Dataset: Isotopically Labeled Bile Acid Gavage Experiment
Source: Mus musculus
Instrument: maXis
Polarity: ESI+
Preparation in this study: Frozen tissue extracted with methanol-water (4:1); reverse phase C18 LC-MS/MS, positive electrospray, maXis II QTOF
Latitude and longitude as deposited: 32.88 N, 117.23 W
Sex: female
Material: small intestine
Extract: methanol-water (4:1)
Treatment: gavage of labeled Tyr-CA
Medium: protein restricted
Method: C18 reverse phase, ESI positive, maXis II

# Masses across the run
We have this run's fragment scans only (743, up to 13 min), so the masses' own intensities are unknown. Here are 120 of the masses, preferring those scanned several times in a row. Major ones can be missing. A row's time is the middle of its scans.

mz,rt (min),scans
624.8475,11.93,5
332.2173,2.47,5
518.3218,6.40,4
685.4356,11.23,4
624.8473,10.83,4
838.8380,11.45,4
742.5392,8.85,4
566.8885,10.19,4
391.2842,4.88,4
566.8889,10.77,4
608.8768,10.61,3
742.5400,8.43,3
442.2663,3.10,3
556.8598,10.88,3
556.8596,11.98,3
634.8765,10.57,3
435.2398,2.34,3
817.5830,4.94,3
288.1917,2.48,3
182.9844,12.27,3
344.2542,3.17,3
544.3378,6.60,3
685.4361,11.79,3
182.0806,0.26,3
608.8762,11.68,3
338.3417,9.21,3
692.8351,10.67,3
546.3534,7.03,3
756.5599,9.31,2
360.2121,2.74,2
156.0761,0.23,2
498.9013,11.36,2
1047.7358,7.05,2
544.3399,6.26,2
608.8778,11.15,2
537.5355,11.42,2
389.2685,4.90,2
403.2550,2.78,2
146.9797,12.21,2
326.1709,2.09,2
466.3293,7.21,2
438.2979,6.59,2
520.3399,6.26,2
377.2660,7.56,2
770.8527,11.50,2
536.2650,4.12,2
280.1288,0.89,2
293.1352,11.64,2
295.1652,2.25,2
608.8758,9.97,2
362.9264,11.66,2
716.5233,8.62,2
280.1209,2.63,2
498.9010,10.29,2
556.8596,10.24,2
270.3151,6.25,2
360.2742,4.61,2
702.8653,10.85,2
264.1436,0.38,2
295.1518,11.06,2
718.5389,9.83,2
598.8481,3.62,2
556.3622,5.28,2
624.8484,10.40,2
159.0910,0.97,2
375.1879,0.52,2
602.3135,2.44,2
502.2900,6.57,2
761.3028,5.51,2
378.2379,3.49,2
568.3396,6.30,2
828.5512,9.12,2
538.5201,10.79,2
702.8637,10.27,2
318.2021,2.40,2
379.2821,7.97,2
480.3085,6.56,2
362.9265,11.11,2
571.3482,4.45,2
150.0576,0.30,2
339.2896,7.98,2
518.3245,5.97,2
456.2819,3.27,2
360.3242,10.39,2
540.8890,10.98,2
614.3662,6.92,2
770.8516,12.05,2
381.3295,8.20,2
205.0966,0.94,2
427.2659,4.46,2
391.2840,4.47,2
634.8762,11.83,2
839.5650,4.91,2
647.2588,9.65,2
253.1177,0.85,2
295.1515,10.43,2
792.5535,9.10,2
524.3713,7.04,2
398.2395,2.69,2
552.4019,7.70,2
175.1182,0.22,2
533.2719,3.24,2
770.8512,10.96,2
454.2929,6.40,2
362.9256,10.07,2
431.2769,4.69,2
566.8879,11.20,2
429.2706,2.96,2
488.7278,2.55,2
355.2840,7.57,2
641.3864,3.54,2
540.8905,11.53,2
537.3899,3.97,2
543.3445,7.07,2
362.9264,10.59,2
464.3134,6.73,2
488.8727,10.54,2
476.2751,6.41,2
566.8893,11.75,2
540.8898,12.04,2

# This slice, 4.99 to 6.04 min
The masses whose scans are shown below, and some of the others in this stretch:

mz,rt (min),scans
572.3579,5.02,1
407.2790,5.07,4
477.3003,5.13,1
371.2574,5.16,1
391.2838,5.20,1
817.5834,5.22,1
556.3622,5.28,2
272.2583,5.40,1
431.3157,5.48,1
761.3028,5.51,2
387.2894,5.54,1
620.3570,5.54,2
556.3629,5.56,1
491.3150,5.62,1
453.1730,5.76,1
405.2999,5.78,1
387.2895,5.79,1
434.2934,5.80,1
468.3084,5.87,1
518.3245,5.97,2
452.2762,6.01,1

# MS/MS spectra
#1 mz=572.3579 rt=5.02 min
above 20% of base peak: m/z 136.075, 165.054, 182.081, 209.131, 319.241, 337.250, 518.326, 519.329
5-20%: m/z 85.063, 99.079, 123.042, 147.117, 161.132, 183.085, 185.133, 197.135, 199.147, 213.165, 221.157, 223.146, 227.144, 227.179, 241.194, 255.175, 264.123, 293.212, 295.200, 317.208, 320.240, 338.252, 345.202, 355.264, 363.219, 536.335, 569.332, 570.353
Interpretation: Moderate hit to Tyr-CA, CC(CCC(=O)NC(Cc1ccc(O)cc1)C(=O)O)C1CCC2C3C(O)CC4CC(O)CCC4(C)C3CC(O)C12C; C33H49NO7 as [M+H]+. The formula is firmer than the structure.
Peak assignments:
  536.335 C33H46NO5+ (2 H2O lost)
  518.326 C33H44NO4+ (3 H2O lost)
  337.250 C24H33O+
  319.241 C24H31+
  241.194 C18H25+
  227.179 C17H23+
  209.131 C16H17+
  199.147 C15H19+
  185.133 C14H17+
  182.081 C9H12NO3+
  165.054 C9H9O3+
  161.132 C12H17+
  147.117 C11H15+
  136.075 C8H10NO+

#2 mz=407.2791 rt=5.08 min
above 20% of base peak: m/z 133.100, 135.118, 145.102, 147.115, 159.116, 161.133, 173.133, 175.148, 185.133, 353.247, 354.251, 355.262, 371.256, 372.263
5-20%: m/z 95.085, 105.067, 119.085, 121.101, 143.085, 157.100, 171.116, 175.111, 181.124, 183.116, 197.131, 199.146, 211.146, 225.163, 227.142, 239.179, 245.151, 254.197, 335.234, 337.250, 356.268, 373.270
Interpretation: Composition C24H39O5+; not identified further.

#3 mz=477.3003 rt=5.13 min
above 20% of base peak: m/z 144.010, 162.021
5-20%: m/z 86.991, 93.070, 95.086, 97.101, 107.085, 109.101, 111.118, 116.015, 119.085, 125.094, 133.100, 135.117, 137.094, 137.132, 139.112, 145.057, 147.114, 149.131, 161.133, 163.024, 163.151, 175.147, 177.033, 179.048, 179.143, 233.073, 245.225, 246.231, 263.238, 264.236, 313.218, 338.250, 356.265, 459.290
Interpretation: C23H45N2O6S+; most likely C23H44N2O6S as [M+H]+. No structure assigned. Class: Carboxylic acids and derivatives.
Peak assignments:
  338.250 C20H36NOS+
  313.218 C18H33O2S+
  245.225 C18H29+
  233.073 C12H13N2OS+
  179.143 C12H19O+
  175.147 C13H19+
  162.021 C5H8NO3S+
  161.133 C12H17+
  149.131 C11H17+
  144.010 C5H6NO2S+
  139.112 C9H15O+
  137.132 C10H17+
  135.117 C10H15+
  133.100 C10H13+
  119.085 C9H11+
  116.015 C4H6NOS+
  109.101 C8H13+
  107.085 C8H11+
  97.101 C7H13+
  95.086 C7H11+
  93.070 C7H9+
  86.991 C3H3OS+
Chance of each structure for C23H44N2O6S [M+H]+:
  CCCCCCCCC(O)C(CCCCCCCC(=O)O)SCC(N)C(=O)NCC(=O)O (in silico) 14%
  none of these 86%

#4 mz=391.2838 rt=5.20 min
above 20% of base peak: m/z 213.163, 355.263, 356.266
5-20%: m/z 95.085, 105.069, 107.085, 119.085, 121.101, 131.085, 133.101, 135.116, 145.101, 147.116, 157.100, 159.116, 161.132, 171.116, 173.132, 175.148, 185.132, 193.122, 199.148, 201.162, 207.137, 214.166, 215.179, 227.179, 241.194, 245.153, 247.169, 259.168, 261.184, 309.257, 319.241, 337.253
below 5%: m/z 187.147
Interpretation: C24H40O5, seen as [M+H-H2O]+. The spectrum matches cholic acid, C1CC(C(C)CCC(=O)O)C2(C)C(O)CC3C(C(O)CC4CC(O)CCC43C)C12 (MSI level 2). Could also be CC(CCC(=O)O)C1CCC2(O)C3C(O)CC4CC(O)CCC4(C)C3CCC12C. Class: Lipids and lipid-like molecules / Steroids and steroid derivatives.
Peak assignments:
  355.263 C24H35O2+ (2 H2O lost)
  337.253 C24H33O+ (3 H2O lost)
  319.241 C24H31+
  309.257 C23H33+
  261.184 C17H25O2+
  259.168 C17H23O2+
  247.169 C16H23O2+
  245.153 C16H21O2+
  241.194 C18H25+
  227.179 C17H23+
  215.179 C16H23+
  213.163 C16H21+
  207.137 C13H19O2+
  201.162 C15H21+
  199.148 C15H19+
  193.122 C12H17O2+
  187.147 C14H19+
  185.132 C14H17+
  175.148 C13H19+
  173.132 C13H17+
  171.116 C13H15+
  161.132 C12H17+
  159.116 C12H15+
  157.100 C12H13+
  147.116 C11H15+
  145.101 C11H13+
  135.116 C10H15+
  133.101 C10H13+
  131.085 C10H11+
  121.101 C9H13+
  119.085 C9H11+
  107.085 C8H11+
  105.069 C8H9+
  95.085 C7H11+

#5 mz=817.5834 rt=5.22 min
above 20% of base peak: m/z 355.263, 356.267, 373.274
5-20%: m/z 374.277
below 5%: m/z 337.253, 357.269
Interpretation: Elutes with scan 4, and together they fit one molecule, C24H40O5, as [M+H-H2O]+ there and [2M+H]+ here. That would make the ion C48H81O10+.

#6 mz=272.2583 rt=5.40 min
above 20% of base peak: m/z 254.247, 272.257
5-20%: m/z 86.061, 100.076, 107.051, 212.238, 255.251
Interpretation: C16H34NO2+; most likely C16H33NO2 as [M+H]+. No structure assigned.
Peak assignments:
  272.257 C16H34NO2+ precursor
  254.247 C16H32NO+ (H2O lost)
  100.076 C5H10NO+
Chance of each structure for C16H33NO2 [M+H]+:
  CCCCCCCCCCCCN1CCOC(O)C1 (in silico) 11%
  none of these 89%

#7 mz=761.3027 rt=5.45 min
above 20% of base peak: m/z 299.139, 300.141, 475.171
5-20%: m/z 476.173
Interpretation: [M+H]+ of C39H44N4O12; a weak lead is Bilirubin glucuronide, C=CC1=C(C)C(=Cc2[nH]c(Cc3[nH]c(C=C4NC(=O)C(C)=C4C=C)c(C)c3CCC(=O)O)c(CCC(=O)OC3OC(C(=O)O)C(O)C(O)C3O)c2C)NC1=O or something close to it. Class: Tetrapyrroles and derivatives.
Peak assignments:
  475.171 C23H27N2O9+
  299.139 C20H17N3+•
Chance of each structure for C39H44N4O12 [M+H]+:
  Bilirubin glucuronide, C=CC1=C(C)C(=Cc2[nH]c(Cc3[nH]c(C=C4NC(=O)C(C)=C4C=C)c(C)c3CCC(=O)O)c(CCC(=O)OC3OC(C(=O)O)C(O)C(O)C3O)c2C)NC1=O 23%
  mono(glucosyluronic acid)bilirubin, C=CC1=C(C)C(=Cc2[nH]c(Cc3[nH]c(C=C4NC(=O)C(C)=C4C=C)c(C)c3CCC(=O)OC3OC(C(=O)O)C(O)C(O)C3O)c(CCC(=O)O)c2C)NC1=O 21%
  C=CC1=C(C)C(=Cc2[nH]c(Cc3[nH]c(C=C4NC(=O)C(C)=C4C=C)c(C)c3CCC(=O)O)c(CCC(=O)OC3C(O)C(O)OC(C(=O)O)C3O)c2C)NC1=O 3%
  C=CC1=C(C)C(=Cc2[nH]c(Cc3[nH]c(C=C4NC(=O)C(C)=C4C=C)c(C)c3CCC(=O)O)c(CCC(=O)OC3C(O)OC(C(=O)O)C(O)C3O)c2C)NC1=O 3%
  none of these 50%

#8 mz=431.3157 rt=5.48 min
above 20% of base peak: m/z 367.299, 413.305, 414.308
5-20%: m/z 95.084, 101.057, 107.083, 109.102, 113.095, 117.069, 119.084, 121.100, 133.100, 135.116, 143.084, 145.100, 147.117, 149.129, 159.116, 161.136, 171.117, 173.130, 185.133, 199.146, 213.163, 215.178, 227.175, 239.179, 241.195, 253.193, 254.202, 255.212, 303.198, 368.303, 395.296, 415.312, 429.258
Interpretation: [M+H-2H2O]+ of C27H46O6; probably CC(CCCC(CO)C(=O)O)C1CCC2C3C(O)CC4CC(O)CCC4(C)C3CC(O)C12C or a near isomer. Class: Steroids and steroid derivatives.
Peak assignments:
  413.305 C27H41O3+ (H2O lost)
  367.299 C26H39O+ (CH2O2 + H2O lost)
  254.202 C19H26+•
  253.193 C19H25+
  241.195 C18H25+
  239.179 C18H23+
  215.178 C16H23+
  213.163 C16H21+
  171.117 C13H15+
  159.116 C12H15+
  147.117 C11H15+
  145.100 C11H13+
  135.116 C10H15+
  133.100 C10H13+
  121.100 C9H13+
  119.084 C9H11+
  117.069 C9H9+
  113.095 C7H13O+
  95.084 C7H11+
Chance of each structure for C27H46O6 [M+H-2H2O]+:
  CC(CCCC(CO)C(=O)O)C1CCC2C3C(O)CC4CC(O)CCC4(C)C3CC(O)C12C 31%
  CC(CCC(O)C(C)C(=O)O)C1CCC2C3C(O)CC4CC(O)CCC4(C)C3CC(O)C12C 7%
  CC(CC(O)CC(C)C1CCC2C3C(O)CC4CC(O)CCC4(C)C3CC(O)C12C)C(=O)O 4%
  none of these 58%

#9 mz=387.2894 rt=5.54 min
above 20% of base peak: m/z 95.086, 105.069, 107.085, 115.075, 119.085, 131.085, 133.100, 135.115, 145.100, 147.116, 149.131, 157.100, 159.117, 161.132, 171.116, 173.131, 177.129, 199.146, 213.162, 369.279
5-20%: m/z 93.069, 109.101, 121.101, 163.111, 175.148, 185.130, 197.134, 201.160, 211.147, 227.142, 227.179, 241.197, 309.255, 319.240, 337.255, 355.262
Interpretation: [M+H-2H2O]+ of C25H42O5; probably COC(=O)CCC(C)C1CCC2C3C(O)C(O)C4CC(O)CCC4(C)C3CCC12C or a near isomer. Class: Steroids and steroid derivatives.
Peak assignments:
  355.262 C24H35O2+ (CH4O lost)
  319.240 C24H31+
  227.179 C17H23+
  227.142 C16H19O+
  211.147 C16H19+
  199.146 C15H19+
  175.148 C13H19+
  171.116 C13H15+
  163.111 C11H15O+
  161.132 C12H17+
  159.117 C12H15+
  147.116 C11H15+
  145.100 C11H13+
  133.100 C10H13+
  131.085 C10H11+
  121.101 C9H13+
  119.085 C9H11+
  115.075 C6H11O2+
  109.101 C8H13+
  107.085 C8H11+
  105.069 C8H9+
  93.069 C7H9+
Chance of each structure:
  COC(=O)CCC(C)C1CCC2C3C(O)C(O)C4CC(O)CCC4(C)C3CCC12C as [M+H-2H2O]+ 23%
  COC(=O)CCC(C)C1CCC2C3C(O)CC4(O)CC(O)CCC4(C)C3CCC12C as [M+H-2H2O]+ 8%
  COC(=O)CCC(C)C1CCC2C3CC(=O)C4CC(O)CCC4(C)C3CCC12C as [M+H-H2O]+ 4%
  none of these 65%

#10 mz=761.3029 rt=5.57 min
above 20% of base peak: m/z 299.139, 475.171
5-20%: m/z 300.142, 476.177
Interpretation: [M+H]+ of C39H44N4O12; a weak lead is Bilirubin glucuronide, C=CC1=C(C)C(=Cc2[nH]c(Cc3[nH]c(C=C4NC(=O)C(C)=C4C=C)c(C)c3CCC(=O)O)c(CCC(=O)OC3OC(C(=O)O)C(O)C(O)C3O)c2C)NC1=O or something close to it. Class: Tetrapyrroles and derivatives.
Peak assignments:
  475.171 C23H27N2O9+
  299.139 C17H19N2O3+
Chance of each structure for C39H44N4O12 [M+H]+:
  Bilirubin glucuronide, C=CC1=C(C)C(=Cc2[nH]c(Cc3[nH]c(C=C4NC(=O)C(C)=C4C=C)c(C)c3CCC(=O)O)c(CCC(=O)OC3OC(C(=O)O)C(O)C(O)C3O)c2C)NC1=O 23%
  mono(glucosyluronic acid)bilirubin, C=CC1=C(C)C(=Cc2[nH]c(Cc3[nH]c(C=C4NC(=O)C(C)=C4C=C)c(C)c3CCC(=O)OC3OC(C(=O)O)C(O)C(O)C3O)c(CCC(=O)O)c2C)NC1=O 21%
  C=CC1=C(C)C(=Cc2[nH]c(Cc3[nH]c(C=C4NC(=O)C(C)=C4C=C)c(C)c3CCC(=O)O)c(CCC(=O)OC3C(O)C(O)OC(C(=O)O)C3O)c2C)NC1=O 3%
  C=CC1=C(C)C(=Cc2[nH]c(Cc3[nH]c(C=C4NC(=O)C(C)=C4C=C)c(C)c3CCC(=O)O)c(CCC(=O)OC3C(O)OC(C(=O)O)C(O)C3O)c2C)NC1=O 3%
  none of these 50%

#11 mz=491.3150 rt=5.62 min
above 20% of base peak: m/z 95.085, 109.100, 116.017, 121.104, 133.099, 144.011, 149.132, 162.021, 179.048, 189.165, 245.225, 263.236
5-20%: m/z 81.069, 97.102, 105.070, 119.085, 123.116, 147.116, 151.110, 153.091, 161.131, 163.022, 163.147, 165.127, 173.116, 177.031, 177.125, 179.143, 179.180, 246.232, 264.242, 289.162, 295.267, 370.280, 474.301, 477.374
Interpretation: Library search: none. Formula: undetermined. Small ions: 165.127 C11H17O+, 153.091 C9H13O2+, 149.132 C11H17+, 147.116 C11H15+, 123.116 C9H15+, 119.085 C9H11+, 105.070 C8H9+, 95.085 C7H11+, 81.069 C6H9+.

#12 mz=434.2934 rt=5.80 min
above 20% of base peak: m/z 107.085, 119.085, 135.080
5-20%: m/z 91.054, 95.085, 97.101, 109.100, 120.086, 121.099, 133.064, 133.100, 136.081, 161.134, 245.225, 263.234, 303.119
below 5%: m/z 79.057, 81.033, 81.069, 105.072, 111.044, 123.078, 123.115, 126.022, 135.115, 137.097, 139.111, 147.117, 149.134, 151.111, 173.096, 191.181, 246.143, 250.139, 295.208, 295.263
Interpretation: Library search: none. Formula: undetermined. Small ions: 135.080 C9H11O+, 119.085 C9H11+, 109.100 C8H13+, 107.085 C8H11+, 97.101 C7H13+, 95.085 C7H11+, 91.054 C7H7+.

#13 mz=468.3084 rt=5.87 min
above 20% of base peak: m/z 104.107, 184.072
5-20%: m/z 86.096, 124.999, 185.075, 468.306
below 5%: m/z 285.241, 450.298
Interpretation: Fragments are those of a lysophosphatidylcholine. Mass fits LPC 14:0, C22H46NO7P, as [M+H]+.
Peak assignments:
  468.306 C22H47NO7P+ precursor
  285.241 C17H33O3+
  184.072 C5H15NO4P+
  124.999 C2H6O4P+
  104.107 C5H14NO+
  86.096 C5H12N+

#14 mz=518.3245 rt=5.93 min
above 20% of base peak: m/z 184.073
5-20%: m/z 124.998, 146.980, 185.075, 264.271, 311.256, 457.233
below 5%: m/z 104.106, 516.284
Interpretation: Likely the lipid LPC 18:3 (C26H48NO7P, [M+H]+).
Peak assignments:
  184.073 C5H15NO4P+

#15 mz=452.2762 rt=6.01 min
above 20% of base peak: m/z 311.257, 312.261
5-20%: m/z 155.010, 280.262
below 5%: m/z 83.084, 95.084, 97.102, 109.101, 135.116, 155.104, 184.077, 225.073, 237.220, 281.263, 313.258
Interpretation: [M+H]+ of LPE 16:1, C21H42NO7P (rule-based lipid annotation).
Peak assignments:
  311.257 C19H35O3+
  280.262 C18H34NO+
  237.220 C16H29O+
  155.010 C3H8O5P+
  109.101 C8H13+
  83.084 C6H11+

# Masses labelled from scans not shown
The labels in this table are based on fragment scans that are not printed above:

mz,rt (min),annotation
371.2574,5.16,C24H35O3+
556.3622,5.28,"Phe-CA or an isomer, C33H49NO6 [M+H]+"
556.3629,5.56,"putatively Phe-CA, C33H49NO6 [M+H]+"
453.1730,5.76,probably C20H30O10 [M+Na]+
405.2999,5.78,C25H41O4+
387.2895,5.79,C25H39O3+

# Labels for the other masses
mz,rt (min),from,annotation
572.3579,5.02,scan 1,"tentatively Tyr-CA or an isomer, C33H49NO7 [M+H]+"
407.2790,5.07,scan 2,probably C24H39O5+
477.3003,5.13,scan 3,probably C23H44N2O6S [M+H]+
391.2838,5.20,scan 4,"putatively cholic acid or an isomer, C24H40O5 [M+H-H2O]+"
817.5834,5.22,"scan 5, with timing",probably [2M+H]+ of the molecule that gives 391.2838 (putatively cholic acid or an isomer)
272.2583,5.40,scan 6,probably C16H33NO2 [M+H]+
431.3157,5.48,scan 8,"likely CC(CCCC(CO)C(=O)O)C1CCC2C3C(O)CC4CC(O)CCC4(C)C3CC(O)C12C or an isomer, C27H46O6 [M+H-2H2O]+"
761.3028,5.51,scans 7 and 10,"tentatively Bilirubin glucuronide or an isomer, C39H44N4O12 [M+H]+"
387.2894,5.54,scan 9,"likely COC(=O)CCC(C)C1CCC2C3C(O)C(O)C4CC(O)CCC4(C)C3CCC12C or an isomer, C25H42O5 [M+H-2H2O]+"
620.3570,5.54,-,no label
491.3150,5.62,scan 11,no label
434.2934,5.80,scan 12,no label
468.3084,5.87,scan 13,"LPC 14:0, C22H46NO7P [M+H]+"
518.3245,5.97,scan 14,"likely LPC 18:3, C26H48NO7P [M+H]+"
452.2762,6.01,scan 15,"LPE 16:1, C21H42NO7P [M+H]+"

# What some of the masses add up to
- At 5.20 min, 2 masses probably come from one molecule, putatively cholic acid or an isomer (C24H40O5): 391.2838 [M+H-H2O]+ and 817.5834 [2M+H]+.